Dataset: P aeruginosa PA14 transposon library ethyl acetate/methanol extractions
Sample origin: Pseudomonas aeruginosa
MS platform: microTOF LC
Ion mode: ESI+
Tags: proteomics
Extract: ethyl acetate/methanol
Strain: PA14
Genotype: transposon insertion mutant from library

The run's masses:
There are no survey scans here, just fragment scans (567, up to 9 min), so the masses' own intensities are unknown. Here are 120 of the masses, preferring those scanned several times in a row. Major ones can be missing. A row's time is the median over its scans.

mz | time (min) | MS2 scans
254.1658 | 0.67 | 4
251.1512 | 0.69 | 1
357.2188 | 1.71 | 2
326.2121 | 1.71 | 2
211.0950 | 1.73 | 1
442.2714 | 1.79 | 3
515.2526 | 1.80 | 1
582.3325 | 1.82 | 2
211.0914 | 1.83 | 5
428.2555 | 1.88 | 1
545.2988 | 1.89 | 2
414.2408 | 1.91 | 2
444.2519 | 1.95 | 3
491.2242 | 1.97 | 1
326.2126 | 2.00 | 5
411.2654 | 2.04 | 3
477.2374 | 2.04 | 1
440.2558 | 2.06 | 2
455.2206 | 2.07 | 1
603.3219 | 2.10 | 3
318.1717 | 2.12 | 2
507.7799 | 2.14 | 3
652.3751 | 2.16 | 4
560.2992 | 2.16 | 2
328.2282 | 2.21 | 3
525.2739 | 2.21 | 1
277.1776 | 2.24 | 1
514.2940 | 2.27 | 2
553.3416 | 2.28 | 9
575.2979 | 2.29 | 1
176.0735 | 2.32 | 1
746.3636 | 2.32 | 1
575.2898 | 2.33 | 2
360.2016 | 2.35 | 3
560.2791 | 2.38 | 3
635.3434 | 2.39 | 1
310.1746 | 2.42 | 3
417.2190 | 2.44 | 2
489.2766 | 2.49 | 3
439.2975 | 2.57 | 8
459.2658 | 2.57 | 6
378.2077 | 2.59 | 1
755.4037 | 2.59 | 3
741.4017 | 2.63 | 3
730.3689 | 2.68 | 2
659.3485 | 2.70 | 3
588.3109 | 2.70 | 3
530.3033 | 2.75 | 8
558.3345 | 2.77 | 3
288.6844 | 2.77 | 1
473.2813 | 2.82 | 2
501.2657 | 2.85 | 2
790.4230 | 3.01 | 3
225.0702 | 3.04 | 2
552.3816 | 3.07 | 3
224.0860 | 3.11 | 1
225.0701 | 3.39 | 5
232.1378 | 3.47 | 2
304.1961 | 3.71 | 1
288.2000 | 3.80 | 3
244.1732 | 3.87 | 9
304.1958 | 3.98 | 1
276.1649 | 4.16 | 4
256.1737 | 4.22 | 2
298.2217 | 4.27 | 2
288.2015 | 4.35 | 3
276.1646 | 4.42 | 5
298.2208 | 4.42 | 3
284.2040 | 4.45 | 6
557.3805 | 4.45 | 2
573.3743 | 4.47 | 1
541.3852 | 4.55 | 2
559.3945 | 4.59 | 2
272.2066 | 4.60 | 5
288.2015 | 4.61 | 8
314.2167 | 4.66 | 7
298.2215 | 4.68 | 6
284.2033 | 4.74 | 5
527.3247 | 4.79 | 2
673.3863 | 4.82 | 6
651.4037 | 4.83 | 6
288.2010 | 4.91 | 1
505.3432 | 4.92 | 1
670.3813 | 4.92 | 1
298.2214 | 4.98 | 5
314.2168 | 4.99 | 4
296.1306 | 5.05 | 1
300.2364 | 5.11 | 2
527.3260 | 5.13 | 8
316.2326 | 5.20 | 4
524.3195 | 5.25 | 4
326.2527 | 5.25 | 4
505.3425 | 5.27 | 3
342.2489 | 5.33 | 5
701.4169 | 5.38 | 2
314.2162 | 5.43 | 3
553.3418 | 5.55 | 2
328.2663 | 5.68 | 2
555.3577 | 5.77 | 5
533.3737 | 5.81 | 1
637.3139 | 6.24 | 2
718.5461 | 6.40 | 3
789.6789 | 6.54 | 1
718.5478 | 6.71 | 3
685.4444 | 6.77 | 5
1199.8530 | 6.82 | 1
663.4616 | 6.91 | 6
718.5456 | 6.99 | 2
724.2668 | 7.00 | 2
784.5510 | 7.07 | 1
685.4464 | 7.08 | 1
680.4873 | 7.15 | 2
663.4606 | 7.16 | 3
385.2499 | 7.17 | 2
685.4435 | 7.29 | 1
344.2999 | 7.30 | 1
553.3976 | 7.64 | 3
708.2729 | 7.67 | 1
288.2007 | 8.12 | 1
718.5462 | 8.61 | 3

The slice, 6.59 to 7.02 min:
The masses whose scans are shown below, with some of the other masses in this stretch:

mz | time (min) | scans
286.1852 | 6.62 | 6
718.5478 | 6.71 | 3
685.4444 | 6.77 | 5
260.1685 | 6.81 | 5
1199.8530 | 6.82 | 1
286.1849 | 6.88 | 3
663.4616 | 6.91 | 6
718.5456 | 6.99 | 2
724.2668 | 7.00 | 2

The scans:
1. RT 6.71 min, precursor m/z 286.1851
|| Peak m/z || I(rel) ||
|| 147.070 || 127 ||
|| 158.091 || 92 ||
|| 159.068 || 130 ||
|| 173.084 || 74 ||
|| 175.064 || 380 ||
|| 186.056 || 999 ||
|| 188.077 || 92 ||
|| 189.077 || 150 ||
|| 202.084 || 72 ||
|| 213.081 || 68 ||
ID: Reads as calcium adduct ion (CaC17H28N+).

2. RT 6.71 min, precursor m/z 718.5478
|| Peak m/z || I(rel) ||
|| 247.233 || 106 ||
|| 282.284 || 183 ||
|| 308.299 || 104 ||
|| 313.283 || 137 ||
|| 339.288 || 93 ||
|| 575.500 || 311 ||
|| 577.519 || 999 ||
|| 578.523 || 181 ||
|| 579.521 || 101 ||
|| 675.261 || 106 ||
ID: Ion formula probably C39H77NO8P+. This scan alone may not settle the call.
Peaks: 577.519 = C37H69O4+ loss of C2H8NO4P; 339.288 = C21H39O3+

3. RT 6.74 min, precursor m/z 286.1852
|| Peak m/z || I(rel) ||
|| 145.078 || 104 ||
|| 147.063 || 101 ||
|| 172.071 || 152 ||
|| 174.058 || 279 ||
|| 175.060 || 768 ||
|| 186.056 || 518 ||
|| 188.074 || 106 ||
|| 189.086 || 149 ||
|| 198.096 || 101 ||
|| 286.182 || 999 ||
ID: Reads as calcium adduct ion (CaC15H29NNa+). This scan alone may not settle the call.

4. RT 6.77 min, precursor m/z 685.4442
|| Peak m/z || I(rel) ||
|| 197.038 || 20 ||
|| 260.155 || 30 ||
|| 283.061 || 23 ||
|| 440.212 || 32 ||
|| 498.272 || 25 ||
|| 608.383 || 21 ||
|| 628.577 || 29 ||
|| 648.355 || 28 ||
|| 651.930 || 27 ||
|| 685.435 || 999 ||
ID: Ion formula probably C42H63NaO4P+. Another ion of the same compound would help confirm this.

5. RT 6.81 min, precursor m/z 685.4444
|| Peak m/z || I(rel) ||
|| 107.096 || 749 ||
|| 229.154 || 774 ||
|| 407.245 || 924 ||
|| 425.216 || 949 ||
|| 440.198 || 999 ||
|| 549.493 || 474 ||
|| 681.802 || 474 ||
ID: Ion formula C42H63NaO4P+; adduct and structure open. Another ion of the same compound would help confirm this.

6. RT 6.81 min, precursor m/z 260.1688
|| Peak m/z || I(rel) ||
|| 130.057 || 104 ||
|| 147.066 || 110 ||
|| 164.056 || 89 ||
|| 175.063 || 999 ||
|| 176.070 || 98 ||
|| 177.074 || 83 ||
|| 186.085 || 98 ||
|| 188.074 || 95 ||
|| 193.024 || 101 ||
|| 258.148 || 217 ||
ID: Reads as calcium adduct ion (CaC15H26N+). This scan alone may not settle the call.

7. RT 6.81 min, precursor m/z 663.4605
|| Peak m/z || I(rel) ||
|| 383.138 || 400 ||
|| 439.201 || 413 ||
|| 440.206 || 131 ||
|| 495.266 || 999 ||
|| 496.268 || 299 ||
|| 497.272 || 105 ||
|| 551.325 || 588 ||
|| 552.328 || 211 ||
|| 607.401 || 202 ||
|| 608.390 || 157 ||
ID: [M+H]+ of C42H63O4P, probably Tris(2,4-di-tert-butylphenyl)phosphate, CC(C)(C)c1ccc(OP(=O)(Oc2ccc(C(C)(C)C)cc2C(C)(C)C)Oc2ccc(C(C)(C)C)cc2C(C)(C)C)c(C(C)(C)C)c1. Likely class: Organic phosphoric acids and derivatives.
Peaks: 551.325 = C34H48O4P+ loss of C8H16; 495.266 = C30H40O4P+ loss of C12H24; 439.201 = C26H32O4P+; 383.138 = C22H24O4P+
Ranked candidates for C42H63O4P [M+H]+: Tris(2,4-di-tert-butylphenyl)phosphate, CC(C)(C)c1ccc(OP(=O)(Oc2ccc(C(C)(C)C)cc2C(C)(C)C)Oc2ccc(C(C)(C)C)cc2C(C)(C)C)c(C(C)(C)C)c1: 0.74; other: 0.26

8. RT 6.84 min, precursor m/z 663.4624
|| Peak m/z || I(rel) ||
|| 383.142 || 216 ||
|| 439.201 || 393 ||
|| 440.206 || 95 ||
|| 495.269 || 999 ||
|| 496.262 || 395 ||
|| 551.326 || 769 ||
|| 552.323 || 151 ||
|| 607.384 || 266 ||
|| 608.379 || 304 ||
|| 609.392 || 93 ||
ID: Ion formula probably C42H64O4P+. This scan alone may not settle the call.
Peaks: 607.384 = C38H56O4P+ loss of C4H8; 551.326 = C34H48O4P+ loss of C8H16; 495.269 = C30H40O4P+ loss of C12H24; 439.201 = C26H32O4P+; 383.142 = C22H24O4P+
Ranked candidates for C42H63O4P [M+H]+: Tris(2,4-di-tert-butylphenyl)phosphate, CC(C)(C)c1ccc(OP(=O)(Oc2ccc(C(C)(C)C)cc2C(C)(C)C)Oc2ccc(C(C)(C)C)cc2C(C)(C)C)c(C(C)(C)C)c1: 0.18; other: 0.82

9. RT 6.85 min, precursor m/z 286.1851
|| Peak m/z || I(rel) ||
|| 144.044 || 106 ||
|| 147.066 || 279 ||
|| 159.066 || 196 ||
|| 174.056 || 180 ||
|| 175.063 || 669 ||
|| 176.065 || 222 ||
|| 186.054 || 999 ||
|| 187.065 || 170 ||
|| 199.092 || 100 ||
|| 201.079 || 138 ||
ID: Reads as calcium adduct ion (CaC15H29NNa+). This scan alone may not settle the call.

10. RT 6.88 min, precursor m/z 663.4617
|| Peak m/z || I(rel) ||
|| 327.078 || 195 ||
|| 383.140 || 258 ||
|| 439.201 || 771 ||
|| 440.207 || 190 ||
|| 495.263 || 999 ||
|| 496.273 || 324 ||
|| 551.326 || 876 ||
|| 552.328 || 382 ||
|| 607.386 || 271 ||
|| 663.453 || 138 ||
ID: [M+H]+ of C42H63O4P, probably Tris(2,4-di-tert-butylphenyl)phosphate, CC(C)(C)c1ccc(OP(=O)(Oc2ccc(C(C)(C)C)cc2C(C)(C)C)Oc2ccc(C(C)(C)C)cc2C(C)(C)C)c(C(C)(C)C)c1. Likely class: Organic phosphoric acids and derivatives.
Peaks: 663.453 = precursor; 607.386 = C38H56O4P+ loss of C4H8; 551.326 = C34H48O4P+ loss of C8H16; 495.263 = C30H40O4P+ loss of C12H24; 439.201 = C26H32O4P+; 383.140 = C22H24O4P+
Ranked candidates for C42H63O4P [M+H]+: Tris(2,4-di-tert-butylphenyl)phosphate, CC(C)(C)c1ccc(OP(=O)(Oc2ccc(C(C)(C)C)cc2C(C)(C)C)Oc2ccc(C(C)(C)C)cc2C(C)(C)C)c(C(C)(C)C)c1: 0.84; other: 0.16

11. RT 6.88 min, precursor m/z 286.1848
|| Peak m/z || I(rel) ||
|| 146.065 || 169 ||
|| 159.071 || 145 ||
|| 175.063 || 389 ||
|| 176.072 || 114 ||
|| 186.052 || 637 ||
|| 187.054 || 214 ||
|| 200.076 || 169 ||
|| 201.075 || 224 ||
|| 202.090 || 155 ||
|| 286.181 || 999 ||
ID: Reads as calcium adduct ion (CaC15H29NNa+). This scan alone may not settle the call.

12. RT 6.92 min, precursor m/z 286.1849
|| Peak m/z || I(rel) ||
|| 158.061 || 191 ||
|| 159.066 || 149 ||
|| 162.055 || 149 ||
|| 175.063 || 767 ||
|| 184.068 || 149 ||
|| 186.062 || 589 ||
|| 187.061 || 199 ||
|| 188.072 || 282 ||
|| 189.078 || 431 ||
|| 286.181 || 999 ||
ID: Reads as calcium adduct ion (CaC15H29NNa+). This scan alone may not settle the call.

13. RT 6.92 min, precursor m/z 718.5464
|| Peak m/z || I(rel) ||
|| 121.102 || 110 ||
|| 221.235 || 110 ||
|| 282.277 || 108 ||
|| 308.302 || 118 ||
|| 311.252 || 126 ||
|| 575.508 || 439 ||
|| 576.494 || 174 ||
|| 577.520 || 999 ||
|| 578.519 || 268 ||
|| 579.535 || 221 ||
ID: C39H77NO8P+; most likely C39H76NO8P as [M+H]+. No structure assigned. Likely class: Glycerophospholipids. This scan alone may not settle the call.
Peaks: 579.535 = C37H71O4+ loss of C2H6NO4P; 577.520 = C37H69O4+ loss of C2H8NO4P; 575.508 = C37H67O4+; 282.277 = C18H36NO+; 121.102 = C9H13+

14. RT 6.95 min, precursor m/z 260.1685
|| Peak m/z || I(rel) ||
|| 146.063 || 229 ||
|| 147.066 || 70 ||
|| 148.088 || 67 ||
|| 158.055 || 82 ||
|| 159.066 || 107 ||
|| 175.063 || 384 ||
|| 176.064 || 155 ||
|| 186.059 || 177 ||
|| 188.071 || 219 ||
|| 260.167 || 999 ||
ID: Tentatively 2-heptyl-3-hydroxy-4(1H)-Quinolone, CCCCCCCc1nc2ccccc2c(O)c1O (C16H21NO2, [M+H]+).

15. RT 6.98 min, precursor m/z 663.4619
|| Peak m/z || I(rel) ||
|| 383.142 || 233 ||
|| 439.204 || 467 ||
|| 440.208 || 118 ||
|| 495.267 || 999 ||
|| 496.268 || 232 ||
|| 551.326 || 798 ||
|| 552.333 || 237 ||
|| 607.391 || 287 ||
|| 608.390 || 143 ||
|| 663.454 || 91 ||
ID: [M+H]+ of C42H63O4P, probably Tris(2,4-di-tert-butylphenyl)phosphate, CC(C)(C)c1ccc(OP(=O)(Oc2ccc(C(C)(C)C)cc2C(C)(C)C)Oc2ccc(C(C)(C)C)cc2C(C)(C)C)c(C(C)(C)C)c1. Likely class: Organic phosphoric acids and derivatives.
Peaks: 663.454 = precursor; 607.391 = C38H56O4P+ loss of C4H8; 551.326 = C34H48O4P+ loss of C8H16; 495.267 = C30H40O4P+ loss of C12H24; 439.204 = C26H32O4P+; 383.142 = C22H24O4P+
Ranked candidates for C42H63O4P [M+H]+: Tris(2,4-di-tert-butylphenyl)phosphate, CC(C)(C)c1ccc(OP(=O)(Oc2ccc(C(C)(C)C)cc2C(C)(C)C)Oc2ccc(C(C)(C)C)cc2C(C)(C)C)c(C(C)(C)C)c1: 0.83; other: 0.17

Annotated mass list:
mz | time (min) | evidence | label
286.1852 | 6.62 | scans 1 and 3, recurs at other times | probably a calcium adduct ion (perhaps background, or a peak's tail)
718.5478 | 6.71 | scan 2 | tentatively C39H77NO8P+
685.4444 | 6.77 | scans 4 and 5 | tentatively C42H63NaO4P+
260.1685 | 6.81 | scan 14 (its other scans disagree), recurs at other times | tentatively 2-heptyl-3-hydroxy-4(1H)-Quinolone, C16H21NO2 [M+H]+ (perhaps background, or a peak's tail)
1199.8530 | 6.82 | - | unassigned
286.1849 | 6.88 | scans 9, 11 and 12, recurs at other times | probably a calcium adduct ion (perhaps background, or a peak's tail)
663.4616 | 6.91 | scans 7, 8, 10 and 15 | likely Tris(2,4-di-tert-butylphenyl)phosphate, C42H63O4P [M+H]+, usually a lab contaminant
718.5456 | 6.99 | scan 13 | probably C39H76NO8P [M+H]+
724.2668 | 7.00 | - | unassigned